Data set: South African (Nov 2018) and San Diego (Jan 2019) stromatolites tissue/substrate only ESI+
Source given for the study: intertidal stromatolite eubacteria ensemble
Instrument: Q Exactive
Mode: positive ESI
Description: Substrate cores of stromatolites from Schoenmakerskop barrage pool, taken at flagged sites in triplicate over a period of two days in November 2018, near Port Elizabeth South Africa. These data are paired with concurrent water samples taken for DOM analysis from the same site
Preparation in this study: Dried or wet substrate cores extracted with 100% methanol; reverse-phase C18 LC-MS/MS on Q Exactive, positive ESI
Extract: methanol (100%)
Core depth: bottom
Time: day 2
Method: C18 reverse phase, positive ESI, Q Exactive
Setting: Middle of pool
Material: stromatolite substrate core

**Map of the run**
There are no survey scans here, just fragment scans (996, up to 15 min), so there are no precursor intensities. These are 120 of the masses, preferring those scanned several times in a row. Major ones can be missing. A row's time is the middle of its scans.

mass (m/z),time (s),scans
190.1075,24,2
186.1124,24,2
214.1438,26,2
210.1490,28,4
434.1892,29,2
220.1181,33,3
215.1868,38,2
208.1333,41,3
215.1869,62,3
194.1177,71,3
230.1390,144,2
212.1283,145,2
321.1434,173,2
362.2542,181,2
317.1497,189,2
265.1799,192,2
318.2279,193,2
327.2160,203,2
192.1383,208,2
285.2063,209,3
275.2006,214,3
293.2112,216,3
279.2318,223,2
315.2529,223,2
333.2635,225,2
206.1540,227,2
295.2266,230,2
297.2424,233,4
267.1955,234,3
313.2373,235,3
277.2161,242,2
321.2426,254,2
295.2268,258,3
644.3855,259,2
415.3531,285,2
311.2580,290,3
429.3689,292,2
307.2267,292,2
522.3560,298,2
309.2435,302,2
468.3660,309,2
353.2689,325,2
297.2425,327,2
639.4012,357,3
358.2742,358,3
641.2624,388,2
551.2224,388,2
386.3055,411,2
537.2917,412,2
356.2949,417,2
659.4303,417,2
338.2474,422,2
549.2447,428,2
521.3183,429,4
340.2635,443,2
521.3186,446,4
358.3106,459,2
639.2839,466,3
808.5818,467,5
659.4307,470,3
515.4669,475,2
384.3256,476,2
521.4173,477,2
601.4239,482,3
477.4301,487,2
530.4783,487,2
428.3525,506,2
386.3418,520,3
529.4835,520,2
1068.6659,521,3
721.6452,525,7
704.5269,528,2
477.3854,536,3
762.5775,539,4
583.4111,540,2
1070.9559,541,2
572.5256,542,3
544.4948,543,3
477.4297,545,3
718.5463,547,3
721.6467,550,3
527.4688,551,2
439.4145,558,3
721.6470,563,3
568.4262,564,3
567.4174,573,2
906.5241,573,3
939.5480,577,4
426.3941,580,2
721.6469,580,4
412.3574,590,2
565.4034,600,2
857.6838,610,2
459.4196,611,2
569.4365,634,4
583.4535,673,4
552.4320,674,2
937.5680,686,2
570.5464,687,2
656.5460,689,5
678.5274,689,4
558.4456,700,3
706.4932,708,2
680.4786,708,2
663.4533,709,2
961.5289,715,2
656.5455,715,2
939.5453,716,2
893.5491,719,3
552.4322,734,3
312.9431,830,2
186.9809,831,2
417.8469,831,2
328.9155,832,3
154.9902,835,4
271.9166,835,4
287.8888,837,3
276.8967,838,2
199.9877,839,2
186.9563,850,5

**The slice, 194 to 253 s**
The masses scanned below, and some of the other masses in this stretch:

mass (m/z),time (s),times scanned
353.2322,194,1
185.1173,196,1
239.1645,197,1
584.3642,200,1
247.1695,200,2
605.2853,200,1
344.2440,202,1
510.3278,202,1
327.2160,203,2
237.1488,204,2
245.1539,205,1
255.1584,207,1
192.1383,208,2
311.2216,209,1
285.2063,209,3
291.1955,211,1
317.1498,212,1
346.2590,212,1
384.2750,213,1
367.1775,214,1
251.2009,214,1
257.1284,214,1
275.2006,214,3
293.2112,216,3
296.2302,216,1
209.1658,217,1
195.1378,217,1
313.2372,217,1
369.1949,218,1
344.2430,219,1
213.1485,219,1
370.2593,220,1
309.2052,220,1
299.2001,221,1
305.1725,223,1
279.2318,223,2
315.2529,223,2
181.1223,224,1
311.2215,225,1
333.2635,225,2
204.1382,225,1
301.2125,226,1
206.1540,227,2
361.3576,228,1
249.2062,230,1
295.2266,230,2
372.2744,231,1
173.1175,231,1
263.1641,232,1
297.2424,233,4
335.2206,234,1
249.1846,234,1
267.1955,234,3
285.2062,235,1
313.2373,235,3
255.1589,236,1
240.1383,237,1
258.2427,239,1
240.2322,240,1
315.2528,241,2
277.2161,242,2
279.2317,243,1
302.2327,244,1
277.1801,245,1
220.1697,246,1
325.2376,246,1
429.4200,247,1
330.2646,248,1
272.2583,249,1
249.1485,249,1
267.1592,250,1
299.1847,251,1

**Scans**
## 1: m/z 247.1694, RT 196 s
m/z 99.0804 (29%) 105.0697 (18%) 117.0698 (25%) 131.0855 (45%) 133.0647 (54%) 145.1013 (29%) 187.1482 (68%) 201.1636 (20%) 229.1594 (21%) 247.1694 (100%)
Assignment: The ion is C16H23O2+.
Peak formulas, by exact mass: 247.1694 C16H23O2+ (precursor) | 229.1594 C16H21O+ (H2O lost) | 201.1636 C15H21+ (CH2O2 lost) | 187.1482 C14H19+ (C2H4O2 lost) | 145.1013 C11H13+ (C5H10O2 lost) | 133.0647 C9H9O+ (C7H14O lost) | 131.0855 C10H11+ (C6H12O2 lost) | 117.0698 C9H9+ (C7H14O2 lost) | 105.0697 C8H9+ (C8H14O2 lost) | 99.0804 C6H11O+ (C10H12O lost)

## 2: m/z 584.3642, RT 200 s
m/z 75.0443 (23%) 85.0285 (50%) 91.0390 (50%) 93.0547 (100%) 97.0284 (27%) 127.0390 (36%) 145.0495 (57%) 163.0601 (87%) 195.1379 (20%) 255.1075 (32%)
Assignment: C27H54NO12+; most likely C27H50O12 as [M+NH4]+. No structure assigned.
Peak formulas, by exact mass: 255.1075 C9H19O8+ | 195.1379 C12H19O2+ | 163.0601 C6H11O5+ | 145.0495 C6H9O4+ | 127.0390 C6H7O3+ | 97.0284 C5H5O2+ | 93.0547 C3H9O3+ | 91.0390 C3H7O3+ | 85.0285 C4H5O2+ | 75.0443 C3H7O2+

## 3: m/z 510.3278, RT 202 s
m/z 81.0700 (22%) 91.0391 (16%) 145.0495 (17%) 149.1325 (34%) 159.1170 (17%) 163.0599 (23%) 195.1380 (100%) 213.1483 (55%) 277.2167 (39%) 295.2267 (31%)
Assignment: C24H48NO10+; most likely C24H44O10 as [M+NH4]+. No structure assigned. Likely class: Fatty Acyls.
Peak formulas, by exact mass: 277.2167 C18H29O2+ | 213.1483 C12H21O3+ | 195.1380 C12H19O2+ | 163.0599 C6H11O5+ | 159.1170 C12H15+ | 149.1325 C11H17+ | 145.0495 C6H9O4+ | 91.0391 C3H7O3+ | 81.0700 C6H9+

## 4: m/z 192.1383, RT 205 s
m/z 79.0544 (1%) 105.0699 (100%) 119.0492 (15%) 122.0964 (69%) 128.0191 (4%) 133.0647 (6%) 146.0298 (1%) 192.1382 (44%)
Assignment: The ion is C12H18NO+.
Peak formulas, by exact mass: 192.1382 C12H18NO+ (precursor) | 133.0647 C9H9O+ (C3H9N lost) | 122.0964 C8H12N+ (C4H6O lost) | 119.0492 C8H7O+ (C4H11N lost) | 105.0699 C8H9+ (C4H9NO lost)

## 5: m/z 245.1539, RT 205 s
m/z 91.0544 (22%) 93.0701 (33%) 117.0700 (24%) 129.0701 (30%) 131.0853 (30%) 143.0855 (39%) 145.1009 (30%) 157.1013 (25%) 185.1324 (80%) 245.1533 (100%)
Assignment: The ion is C16H21O2+.
Peak formulas, by exact mass: 245.1533 C16H21O2+ (precursor) | 185.1324 C14H17+ (C2H4O2 lost) | 157.1013 C12H13+ (C4H8O2 lost) | 145.1009 C11H13+ (C5H8O2 lost) | 143.0855 C11H11+ (C5H10O2 lost) | 131.0853 C10H11+ (C6H10O2 lost) | 129.0701 C10H9+ (C6H12O2 lost) | 117.0700 C9H9+ (C7H12O2 lost) | 93.0701 C7H9+ (C9H12O2 lost) | 91.0544 C7H7+ (C9H14O2 lost)

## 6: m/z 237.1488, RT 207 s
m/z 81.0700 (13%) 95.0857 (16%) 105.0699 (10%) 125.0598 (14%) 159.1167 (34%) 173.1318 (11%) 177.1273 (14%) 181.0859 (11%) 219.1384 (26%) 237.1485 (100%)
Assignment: The ion is C14H21O3+.
Peak formulas, by exact mass: 237.1485 C14H21O3+ (precursor) | 219.1384 C14H19O2+ (H2O lost) | 181.0859 C10H13O3+ (C4H8 lost) | 177.1273 C12H17O+ (C2H4O2 lost) | 173.1318 C13H17+ (CH2O2 + H2O lost) | 159.1167 C12H15+ (C2H6O3 lost) | 125.0598 C7H9O2+ (C7H12O lost) | 105.0699 C8H9+ (C6H12O3 lost) | 95.0857 C7H11+ (C7H10O3 lost) | 81.0700 C6H9+ (C8H12O3 lost)

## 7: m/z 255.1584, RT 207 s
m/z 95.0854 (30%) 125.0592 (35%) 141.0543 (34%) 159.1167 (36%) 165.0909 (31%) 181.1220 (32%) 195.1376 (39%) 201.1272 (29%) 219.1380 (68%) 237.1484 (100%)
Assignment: Best ion formula, uncertain: C14H23O4+.
Peak formulas, by exact mass: 237.1484 C14H21O3+ (H2O lost) | 219.1380 C14H19O2+ (2 H2O lost) | 201.1272 C14H17O+ (3 H2O lost) | 195.1376 C12H19O2+ (C2H4O2 lost) | 181.1220 C11H17O2+ (C3H6O2 lost) | 165.0909 C10H13O2+ (C4H10O2 lost) | 159.1167 C12H15+ | 141.0543 C7H9O3+ (C7H14O lost) | 125.0592 C7H9O2+ (C7H14O2 lost) | 95.0854 C7H11+ (C7H12O4 lost)

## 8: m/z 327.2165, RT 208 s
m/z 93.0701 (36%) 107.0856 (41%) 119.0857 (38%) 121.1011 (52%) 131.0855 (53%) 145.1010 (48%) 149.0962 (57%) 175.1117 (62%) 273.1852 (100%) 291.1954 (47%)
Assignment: C18H31O5+; most likely C18H30O5 as [M+H]+. No structure assigned.
Peak formulas, by exact mass: 291.1954 C18H27O3+ (2 H2O lost) | 273.1852 C18H25O2+ (3 H2O lost) | 175.1117 C12H15O+ | 149.0962 C10H13O+ (C8H18O4 lost) | 145.1010 C11H13+ | 131.0855 C10H11+ | 121.1011 C9H13+ | 119.0857 C9H11+ | 107.0856 C8H11+ | 93.0701 C7H9+

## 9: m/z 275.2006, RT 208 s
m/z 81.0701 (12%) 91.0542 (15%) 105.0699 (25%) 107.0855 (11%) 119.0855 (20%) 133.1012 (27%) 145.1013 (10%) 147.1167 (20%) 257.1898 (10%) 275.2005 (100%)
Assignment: The ion is C18H27O2+. May be an in-source fragment.
Peak formulas, by exact mass: 275.2005 C18H27O2+ (precursor) | 257.1898 C18H25O+ (H2O lost) | 147.1167 C11H15+ (C7H12O2 lost) | 145.1013 C11H13+ (C7H14O2 lost) | 133.1012 C10H13+ (C8H14O2 lost) | 119.0855 C9H11+ (C9H16O2 lost) | 107.0855 C8H11+ (C10H16O2 lost) | 105.0699 C8H9+ (C10H18O2 lost) | 91.0542 C7H7+ (C11H20O2 lost) | 81.0701 C6H9+ (C12H18O2 lost)

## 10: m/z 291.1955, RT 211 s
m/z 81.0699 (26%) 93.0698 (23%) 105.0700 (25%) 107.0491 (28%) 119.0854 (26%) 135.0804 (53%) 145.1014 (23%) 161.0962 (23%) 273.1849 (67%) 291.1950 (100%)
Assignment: The ion is C18H27O3+.
Peak formulas, by exact mass: 291.1950 C18H27O3+ (precursor) | 273.1849 C18H25O2+ (H2O lost) | 161.0962 C11H13O+ (C7H14O2 lost) | 145.1014 C11H13+ (C7H14O3 lost) | 135.0804 C9H11O+ (C9H16O2 lost) | 119.0854 C9H11+ (C9H16O3 lost) | 107.0491 C7H7O+ (C11H20O2 lost) | 105.0700 C8H9+ (C10H18O3 lost) | 93.0698 C7H9+ (C11H18O3 lost) | 81.0699 C6H9+

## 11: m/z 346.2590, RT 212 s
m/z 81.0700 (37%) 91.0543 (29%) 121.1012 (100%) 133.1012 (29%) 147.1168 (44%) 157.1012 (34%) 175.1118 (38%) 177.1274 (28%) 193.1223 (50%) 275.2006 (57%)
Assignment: C18H36NO5+; most likely C18H32O5 as [M+NH4]+. No structure assigned.
Peak formulas, by exact mass: 275.2006 C18H27O2+ | 177.1274 C12H17O+ | 175.1118 C12H15O+ | 157.1012 C12H13+ | 147.1168 C11H15+ | 133.1012 C10H13+ | 121.1012 C9H13+ | 91.0543 C7H7+ | 81.0700 C6H9+

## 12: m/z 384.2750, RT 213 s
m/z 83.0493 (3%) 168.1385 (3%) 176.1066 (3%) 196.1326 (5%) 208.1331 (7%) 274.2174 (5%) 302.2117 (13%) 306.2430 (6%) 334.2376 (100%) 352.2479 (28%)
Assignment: Best ion formula, uncertain: C21H38NO5+.
Peak formulas, by exact mass: 352.2479 C20H34NO4+ (CH4O lost) | 334.2376 C20H32NO3+ | 306.2430 C19H32NO2+ (C2H6O3 lost) | 302.2117 C19H28NO2+ | 274.2174 C18H28NO+ | 208.1331 C12H18NO2+ (C9H20O3 lost) | 196.1326 C11H18NO2+ (C10H20O3 lost)

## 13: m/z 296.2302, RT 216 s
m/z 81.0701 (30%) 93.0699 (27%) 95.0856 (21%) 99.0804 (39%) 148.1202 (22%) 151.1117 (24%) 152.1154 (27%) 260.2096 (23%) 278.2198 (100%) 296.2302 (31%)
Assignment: The ion is C18H31O3+. The selected precursor is its M+1 isotope peak.

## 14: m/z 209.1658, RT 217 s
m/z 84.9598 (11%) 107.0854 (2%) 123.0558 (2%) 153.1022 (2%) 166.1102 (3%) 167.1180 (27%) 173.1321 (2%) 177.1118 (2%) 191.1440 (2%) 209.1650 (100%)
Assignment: C12H21N2O+; most likely C12H20N2O as [M+H]+. No structure assigned.
Peak formulas, by exact mass: 209.1650 C12H21N2O+ (precursor) | 167.1180 C9H15N2O+ (C3H6 lost) | 166.1102 C9H14N2O+• | 153.1022 C8H13N2O+ (C4H8 lost) | 123.0558 C6H7N2O+ (C6H14 lost) | 107.0854 C8H11+ (C4H10N2O lost)

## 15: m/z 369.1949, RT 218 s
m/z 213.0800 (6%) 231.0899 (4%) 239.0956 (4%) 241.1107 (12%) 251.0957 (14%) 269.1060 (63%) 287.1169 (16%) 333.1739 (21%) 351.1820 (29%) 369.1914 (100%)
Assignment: Likely metal adduct ion.

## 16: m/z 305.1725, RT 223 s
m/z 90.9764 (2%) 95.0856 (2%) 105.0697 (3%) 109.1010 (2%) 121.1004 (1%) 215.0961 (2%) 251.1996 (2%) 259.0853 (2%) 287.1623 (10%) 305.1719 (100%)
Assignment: Best ion formula, uncertain: C16H26NaO4+.
Peak formulas, by exact mass: 305.1719 C16H26NaO4+ (precursor) | 287.1623 C16H24NaO3+ (H2O lost) | 121.1004 C9H13+ (C7H13NaO4 lost) | 109.1010 C8H13+ (C8H13NaO4 lost) | 105.0697 C8H9+ | 95.0856 C7H11+

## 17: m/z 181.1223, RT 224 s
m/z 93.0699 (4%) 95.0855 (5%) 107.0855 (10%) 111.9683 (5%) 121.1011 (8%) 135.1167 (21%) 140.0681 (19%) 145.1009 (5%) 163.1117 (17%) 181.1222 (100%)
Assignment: [M+H]+ of C11H16O2, probably Dihydroactinidiolide, CC1(C)CCCC2(C)OC(=O)C=C12.
Peak formulas, by exact mass: 181.1222 C11H17O2+ (precursor) | 163.1117 C11H15O+ (H2O lost) | 145.1009 C11H13+ (2 H2O lost) | 135.1167 C10H15+ (CH2O2 lost) | 121.1011 C9H13+ (C2H4O2 lost) | 107.0855 C8H11+ (C3H6O2 lost) | 95.0855 C7H11+ (C4H6O2 lost) | 93.0699 C7H9+ (C4H8O2 lost)
Chance of each structure for C11H16O2 [M+H]+: Dihydroactinidiolide, CC1(C)CCCC2(C)OC(=O)C=C12 0.81 | none of these 0.19

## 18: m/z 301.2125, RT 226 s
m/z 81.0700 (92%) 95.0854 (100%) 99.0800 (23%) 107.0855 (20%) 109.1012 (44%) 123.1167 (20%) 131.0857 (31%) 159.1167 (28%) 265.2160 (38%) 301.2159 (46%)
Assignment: Tentatively the lipid FA 18:3 (C18H30O2, [M+Na]+). This ion alone may not settle the call.
Peak formulas, by exact mass: 301.2159 C18H30NaO2+ (precursor) | 265.2160 C17H29O2+ (CHNa lost) | 159.1167 C12H15+ | 131.0857 C10H11+ | 123.1167 C9H15+ (C9H15NaO2 lost) | 109.1012 C8H13+ (C10H17NaO2 lost) | 107.0855 C8H11+ (C10H19NaO2 lost) | 99.0800 C6H11O+ | 95.0854 C7H11+ | 81.0700 C6H9+

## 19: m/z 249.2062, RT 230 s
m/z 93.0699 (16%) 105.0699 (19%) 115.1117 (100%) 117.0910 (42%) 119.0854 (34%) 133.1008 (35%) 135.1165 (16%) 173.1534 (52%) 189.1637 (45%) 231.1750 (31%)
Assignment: C13H29O4+; most likely C13H28O4 as [M+H]+. No structure assigned. Likely class: Organooxygen compounds.
Peak formulas, by exact mass: 173.1534 C10H21O2+ (C3H8O2 lost) | 135.1165 C10H15+ | 133.1008 C10H13+ | 119.0854 C9H11+ | 117.0910 C6H13O2+ (C7H16O2 lost) | 115.1117 C7H15O+ (C6H14O3 lost) | 105.0699 C8H9+ | 93.0699 C7H9+

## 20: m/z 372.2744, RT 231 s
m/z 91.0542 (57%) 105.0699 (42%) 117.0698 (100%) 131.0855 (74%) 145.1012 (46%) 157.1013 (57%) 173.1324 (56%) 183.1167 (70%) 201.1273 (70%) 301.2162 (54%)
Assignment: C20H38NO5+; most likely C20H34O5 as [M+NH4]+. No structure assigned.
Peak formulas, by exact mass: 301.2162 C20H29O2+ | 201.1273 C14H17O+ | 183.1167 C14H15+ | 173.1324 C13H17+ | 157.1013 C12H13+ | 145.1012 C11H13+ | 131.0855 C10H11+ | 117.0698 C9H9+ | 105.0699 C8H9+ | 91.0542 C7H7+
Chance of each structure for C20H34O5 [M+NH4]+: 13,14-dihydro-15-keto-PGF2alpha (LMFA03010027), CCCCCC(=O)CCC1C(O)CC(O)C1CC=CCCCC(=O)O 0.27 | none of these 0.73

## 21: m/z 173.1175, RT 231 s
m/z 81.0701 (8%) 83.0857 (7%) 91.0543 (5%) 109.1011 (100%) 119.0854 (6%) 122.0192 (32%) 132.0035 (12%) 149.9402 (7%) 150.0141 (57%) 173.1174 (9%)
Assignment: C9H17O3+; most likely C9H16O3 as [M+H]+. No structure assigned.

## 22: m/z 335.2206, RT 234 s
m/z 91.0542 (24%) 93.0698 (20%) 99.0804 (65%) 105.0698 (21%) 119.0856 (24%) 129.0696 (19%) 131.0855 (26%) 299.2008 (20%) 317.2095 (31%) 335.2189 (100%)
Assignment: Losses from the precursor: H2O to 317.2095. By mass alone: 131.0855 C10H11+, 129.0696 C10H9+, 119.0856 C9H11+, 105.0698 C8H9+, 99.0804 C6H11O+, 93.0698 C7H9+, 91.0542 C7H7+. Possible markers: 91.0542 (benzyl or tropylium).

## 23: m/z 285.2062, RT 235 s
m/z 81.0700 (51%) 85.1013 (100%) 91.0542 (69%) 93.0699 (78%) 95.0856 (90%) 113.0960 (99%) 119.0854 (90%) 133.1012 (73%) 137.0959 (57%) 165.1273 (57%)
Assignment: The ion is C16H29O4+.
Peak formulas, by exact mass: 165.1273 C11H17O+ (C5H12O3 lost) | 137.0959 C9H13O+ (C7H16O3 lost) | 133.1012 C10H13+ | 119.0854 C9H11+ | 113.0960 C7H13O+ (C9H16O3 lost) | 95.0856 C7H11+ (C9H18O4 lost) | 93.0699 C7H9+ (C9H20O4 lost) | 91.0542 C7H7+ | 85.1013 C6H13+ | 81.0700 C6H9+

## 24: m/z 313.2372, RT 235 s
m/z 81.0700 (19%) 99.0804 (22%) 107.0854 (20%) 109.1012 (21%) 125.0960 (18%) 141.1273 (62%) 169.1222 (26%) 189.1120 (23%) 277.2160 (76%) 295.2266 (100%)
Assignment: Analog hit: FA 18:2;O | [M+H]+ | delta +15.9949 | +O. So [M+H]+ of C18H32O4. The scaffold is a hypothesis.
Peak formulas, by exact mass: 295.2266 C18H31O3+ (H2O lost) | 277.2160 C18H29O2+ (2 H2O lost) | 169.1222 C10H17O2+ (C8H16O2 lost) | 125.0960 C8H13O+ (C10H20O3 lost) | 109.1012 C8H13+ | 107.0854 C8H11+ | 99.0804 C6H11O+ | 81.0700 C6H9+

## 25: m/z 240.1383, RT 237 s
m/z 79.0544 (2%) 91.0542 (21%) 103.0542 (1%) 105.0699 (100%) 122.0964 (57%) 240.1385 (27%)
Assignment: [M+H]+ of C16H17NO, probably 2-phenyl-N-(2-phenylethyl)acetamide, O=C(Cc1ccccc1)NCCc1ccccc1.
Peak formulas, by exact mass: 240.1385 C16H18NO+ (precursor) | 122.0964 C8H12N+ (C8H6O lost) | 105.0699 C8H9+ (C8H9NO lost) | 91.0542 C7H7+ benzyl/tropylium
Chance of each structure for C16H17NO [M+H]+: 2-phenyl-N-(2-phenylethyl)acetamide, O=C(Cc1ccccc1)NCCc1ccccc1 0.72 | none of these 0.28

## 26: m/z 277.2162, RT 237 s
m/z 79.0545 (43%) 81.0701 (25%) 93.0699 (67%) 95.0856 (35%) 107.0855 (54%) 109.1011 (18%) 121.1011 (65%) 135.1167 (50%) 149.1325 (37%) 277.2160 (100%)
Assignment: The ion is C18H29O2+.
Peak formulas, by exact mass: 277.2160 C18H29O2+ (precursor) | 149.1325 C11H17+ (C7H12O2 lost) | 135.1167 C10H15+ (C8H14O2 lost) | 121.1011 C9H13+ (C9H16O2 lost) | 109.1011 C8H13+ (C10H16O2 lost) | 107.0855 C8H11+ (C10H18O2 lost) | 95.0856 C7H11+ (C11H18O2 lost) | 93.0699 C7H9+ (C11H20O2 lost) | 81.0701 C6H9+ (C12H20O2 lost) | 79.0545 C6H7+ (C12H22O2 lost)

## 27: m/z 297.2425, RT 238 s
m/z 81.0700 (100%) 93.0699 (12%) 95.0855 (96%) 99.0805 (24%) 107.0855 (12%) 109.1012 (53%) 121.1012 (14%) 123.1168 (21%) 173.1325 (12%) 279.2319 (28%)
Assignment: The ion is C18H33O3+.
Peak formulas, by exact mass: 279.2319 C18H31O2+ (H2O lost) | 123.1168 C9H15+ (C9H18O3 lost) | 121.1012 C9H13+ (C9H20O3 lost) | 109.1012 C8H13+ (C10H20O3 lost) | 107.0855 C8H11+ (C10H22O3 lost) | 99.0805 C6H11O+ (C12H22O2 lost) | 95.0855 C7H11+ | 93.0699 C7H9+ | 81.0700 C6H9+

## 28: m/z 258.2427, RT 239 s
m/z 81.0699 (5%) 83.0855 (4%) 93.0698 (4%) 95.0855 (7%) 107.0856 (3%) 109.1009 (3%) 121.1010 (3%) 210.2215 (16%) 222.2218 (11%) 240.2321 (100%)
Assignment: Tentatively the lipid SPB 15:1;O2 (C15H31NO2, [M+H]+).
Peak formulas, by exact mass: 240.2321 C15H30NO+ (H2O lost) | 222.2218 C15H28N+ (2 H2O lost) | 210.2215 C14H28N+ (CH4O2 lost) | 95.0855 C7H11+ | 93.0698 C7H9+ | 81.0699 C6H9+

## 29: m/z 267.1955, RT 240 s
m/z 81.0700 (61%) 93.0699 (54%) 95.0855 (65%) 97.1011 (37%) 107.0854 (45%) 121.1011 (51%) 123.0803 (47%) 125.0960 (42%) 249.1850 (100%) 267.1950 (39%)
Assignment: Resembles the [M+H-2H2O]+ spectrum of FA 18:2;O3 (m/z 293.2111); the precursor differs by -C2H2. That gives C16H27O3+. The scaffold is a hypothesis.
Peak formulas, by exact mass: 267.1950 C16H27O3+ (precursor) | 249.1850 C16H25O2+ (H2O lost) | 125.0960 C8H13O+ (C8H14O2 lost) | 123.0803 C8H11O+ (C8H16O2 lost) | 121.1011 C9H13+ (C7H14O3 lost) | 107.0854 C8H11+ (C8H16O3 lost) | 97.1011 C7H13+ (C9H14O3 lost) | 95.0855 C7H11+ (C9H16O3 lost) | 93.0699 C7H9+ (C9H18O3 lost) | 81.0700 C6H9+ (C10H18O3 lost)

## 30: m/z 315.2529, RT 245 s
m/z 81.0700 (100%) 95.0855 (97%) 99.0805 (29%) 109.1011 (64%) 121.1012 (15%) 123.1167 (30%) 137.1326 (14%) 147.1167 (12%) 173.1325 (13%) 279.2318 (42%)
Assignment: C18H35O4+; most likely C18H34O4 as [M+H]+. No structure assigned.
Peak formulas, by exact mass: 279.2318 C18H31O2+ (2 H2O lost) | 173.1325 C13H17+ | 147.1167 C11H15+ | 137.1326 C10H17+ (C8H18O4 lost) | 123.1167 C9H15+ (C9H20O4 lost) | 121.1012 C9H13+ | 109.1011 C8H13+ | 99.0805 C6H11O+ | 95.0855 C7H11+ | 81.0700 C6H9+
Chance of each structure for C18H34O4 [M+H]+: 18-hydroxy-(9,10)-epoxy-octadecanoate, O=C(O)CCCCCCCC1OC1CCCCCCCCO 0.10 | none of these 0.90

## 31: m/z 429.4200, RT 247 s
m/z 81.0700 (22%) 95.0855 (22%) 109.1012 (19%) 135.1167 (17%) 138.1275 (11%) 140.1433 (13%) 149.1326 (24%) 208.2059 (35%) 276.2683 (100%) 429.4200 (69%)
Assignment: [M+H]+ of C29H52N2; a weak lead is CC(C)=CCNCCCCN(CC=C(C)C)CC1C(C)=CCC2C(C)(C)CCCC12C or something close to it.
Peak formulas, by exact mass: 429.4200 C29H53N2+ (precursor) | 276.2683 C19H34N+ (C10H19N lost) | 208.2059 C14H26N+ | 149.1326 C11H17+ | 140.1433 C9H18N+ | 138.1275 C9H16N+ | 135.1167 C10H15+ | 109.1012 C8H13+ | 95.0855 C7H11+ | 81.0700 C6H9+
Chance of each structure for C29H52N2 [M+H]+: CC(C)=CCNCCCCN(CC=C(C)C)CC1C(C)=CCC2C(C)(C)CCCC12C 0.19 | CC(C)=CCCC(C)=CCCC(C)=CCNCCCCNCC=C(C)CCC=C(C)C (in silico) 0.10 | none of these 0.71

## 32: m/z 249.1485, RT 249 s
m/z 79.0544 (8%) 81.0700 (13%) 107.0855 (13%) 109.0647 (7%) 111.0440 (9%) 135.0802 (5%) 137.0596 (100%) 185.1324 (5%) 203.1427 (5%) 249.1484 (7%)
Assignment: The ion is C15H21O3+.
Peak formulas, by exact mass: 249.1484 C15H21O3+ (precursor) | 203.1427 C14H19O+ (CH2O2 lost) | 185.1324 C14H17+ (CH2O2 + H2O lost) | 137.0596 C8H9O2+ (C7H12O lost) | 135.0802 C9H11O+ (C6H10O2 lost) | 111.0440 C6H7O2+ (C9H14O lost) | 109.0647 C7H9O+ (C8H12O2 lost) | 107.0855 C8H11+ (C7H10O3 lost) | 81.0700 C6H9+ (C9H12O3 lost) | 79.0544 C6H7+ (C9H14O3 lost)

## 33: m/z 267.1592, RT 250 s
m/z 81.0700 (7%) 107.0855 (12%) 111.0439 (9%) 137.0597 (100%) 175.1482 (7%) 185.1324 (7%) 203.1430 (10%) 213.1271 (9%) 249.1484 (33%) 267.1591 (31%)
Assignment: The ion is C15H23O4+.
Peak formulas, by exact mass: 267.1591 C15H23O4+ (precursor) | 249.1484 C15H21O3+ (H2O lost) | 213.1271 C15H17O+ (3 H2O lost) | 203.1430 C14H19O+ (CH2O2 + H2O lost) | 185.1324 C14H17+ | 175.1482 C13H19+ (C2H4O4 lost) | 137.0597 C8H9O2+ (C7H14O2 lost) | 111.0439 C6H7O2+ (C9H16O2 lost) | 107.0855 C8H11+ (C7H12O4 lost) | 81.0700 C6H9+ (C9H14O4 lost)

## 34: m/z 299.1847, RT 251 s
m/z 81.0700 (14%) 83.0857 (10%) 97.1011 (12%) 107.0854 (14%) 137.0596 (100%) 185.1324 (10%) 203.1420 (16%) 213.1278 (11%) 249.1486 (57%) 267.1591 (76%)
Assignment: C16H27O5+; most likely C16H26O5 as [M+H]+. No structure assigned.
Peak formulas, by exact mass: 267.1591 C15H23O4+ (CH4O lost) | 249.1486 C15H21O3+ | 213.1278 C15H17O+ | 203.1420 C14H19O+ | 185.1324 C14H17+ | 137.0596 C8H9O2+ (C8H18O3 lost) | 107.0854 C8H11+ (C8H16O5 lost) | 97.1011 C7H13+ | 83.0857 C6H11+ | 81.0700 C6H9+
Chance of each structure for C16H26O5 [M+H]+: 9-(2-methoxy-3,4-dimethyl-5-oxofuran-2-yl)nonanoic acid, COC1(CCCCCCCCC(=O)O)OC(=O)C(C)=C1C (in silico) 0.13 | none of these 0.87

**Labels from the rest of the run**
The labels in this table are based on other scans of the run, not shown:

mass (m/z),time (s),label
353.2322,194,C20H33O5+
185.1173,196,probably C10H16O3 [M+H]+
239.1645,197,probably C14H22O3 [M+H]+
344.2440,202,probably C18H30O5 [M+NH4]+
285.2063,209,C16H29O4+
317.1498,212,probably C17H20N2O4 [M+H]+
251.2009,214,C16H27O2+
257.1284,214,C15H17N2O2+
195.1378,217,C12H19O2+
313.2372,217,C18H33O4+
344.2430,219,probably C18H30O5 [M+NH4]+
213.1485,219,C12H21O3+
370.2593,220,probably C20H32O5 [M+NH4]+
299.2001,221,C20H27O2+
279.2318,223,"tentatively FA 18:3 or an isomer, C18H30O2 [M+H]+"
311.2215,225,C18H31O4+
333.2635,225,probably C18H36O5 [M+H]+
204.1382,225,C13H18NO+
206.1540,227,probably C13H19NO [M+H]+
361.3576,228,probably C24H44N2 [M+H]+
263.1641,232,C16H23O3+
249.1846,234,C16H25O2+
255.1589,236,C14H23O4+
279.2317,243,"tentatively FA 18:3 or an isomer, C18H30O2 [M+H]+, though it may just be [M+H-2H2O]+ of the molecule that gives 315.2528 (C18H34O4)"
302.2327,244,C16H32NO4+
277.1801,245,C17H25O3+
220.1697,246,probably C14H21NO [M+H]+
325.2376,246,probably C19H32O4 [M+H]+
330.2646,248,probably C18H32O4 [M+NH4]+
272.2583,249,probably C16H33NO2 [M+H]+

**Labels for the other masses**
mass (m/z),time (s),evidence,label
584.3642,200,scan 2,probably C27H50O12 [M+NH4]+
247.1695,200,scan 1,C16H23O2+
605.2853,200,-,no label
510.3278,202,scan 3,probably C24H44O10 [M+NH4]+
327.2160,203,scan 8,probably C18H30O5 [M+H]+
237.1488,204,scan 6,C14H21O3+
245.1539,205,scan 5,C16H21O2+
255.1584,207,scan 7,tentatively C14H23O4+
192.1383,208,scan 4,C12H18NO+
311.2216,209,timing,probably [M+H-H2O]+ of the molecule that gives 346.2590 (C18H32O5)
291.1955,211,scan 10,C18H27O3+
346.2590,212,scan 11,probably C18H32O5 [M+NH4]+
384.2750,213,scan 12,tentatively C21H38NO5+
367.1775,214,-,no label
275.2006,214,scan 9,C18H27O2+
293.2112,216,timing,probably [M+H-2H2O]+ of the molecule that gives 346.2590 (C18H32O5)
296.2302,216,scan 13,perhaps an isotope peak of C18H31O3+
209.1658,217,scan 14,probably C12H20N2O [M+H]+
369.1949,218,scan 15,probably a metal adduct ion
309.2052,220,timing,probably [M+H-H2O]+ of the molecule that gives 344.2430 (C18H30O5)
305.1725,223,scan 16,tentatively C16H26NaO4+
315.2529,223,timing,probably [M+H-H2O]+ of the molecule that gives 333.2635 (C18H36O5)
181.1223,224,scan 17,"likely Dihydroactinidiolide, C11H16O2 [M+H]+"
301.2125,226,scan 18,"tentatively FA 18:3, C18H30O2 [M+Na]+"
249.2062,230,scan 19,probably C13H28O4 [M+H]+
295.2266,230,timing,probably [M+H-H2O]+ of the molecule that gives 313.2373 (C18H32O4)
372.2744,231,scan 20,probably C20H34O5 [M+NH4]+
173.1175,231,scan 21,probably C9H16O3 [M+H]+
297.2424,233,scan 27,C18H33O3+
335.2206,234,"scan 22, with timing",probably [M+Na]+ of the molecule that gives 313.2373 (C18H32O4)
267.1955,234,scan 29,C16H27O3+
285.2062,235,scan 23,C16H29O4+
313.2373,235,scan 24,probably C18H32O4 [M+H]+
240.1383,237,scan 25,"likely 2-phenyl-N-(2-phenylethyl)acetamide, C16H17NO [M+H]+"
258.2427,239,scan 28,"tentatively SPB 15:1;O2, C15H31NO2 [M+H]+"
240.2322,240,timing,probably [M+H-H2O]+ of the molecule that gives 258.2427 (tentatively SPB 15:1;O2)
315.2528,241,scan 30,probably C18H34O4 [M+H]+
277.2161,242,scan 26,C18H29O2+
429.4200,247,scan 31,"tentatively CC(C)=CCNCCCCN(CC=C(C)C)CC1C(C)=CCC2C(C)(C)CCCC12C or an isomer, C29H52N2 [M+H]+"
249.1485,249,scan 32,C15H21O3+
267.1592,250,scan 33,C15H23O4+
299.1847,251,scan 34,probably C16H26O5 [M+H]+

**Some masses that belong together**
- At 212 s, 3 masses probably come from one molecule, C18H32O5: 346.2590 [M+NH4]+, 311.2216 [M+H-H2O]+ and 293.2112 [M+H-2H2O]+.
- At 219 s, 2 masses probably come from one molecule, C18H30O5: 344.2430 [M+NH4]+ and 309.2052 [M+H-H2O]+.
- At 225 s, 2 masses probably come from one molecule, C18H36O5: 333.2635 [M+H]+ and 315.2529 [M+H-H2O]+.
- At 235 s, 3 masses probably come from one molecule, C18H32O4: 313.2373 [M+H]+, 335.2206 [M+Na]+ and 295.2266 [M+H-H2O]+.
- At 239 s, 2 masses probably come from one molecule, tentatively SPB 15:1;O2 (C15H31NO2): 258.2427 [M+H]+ and 240.2322 [M+H-H2O]+.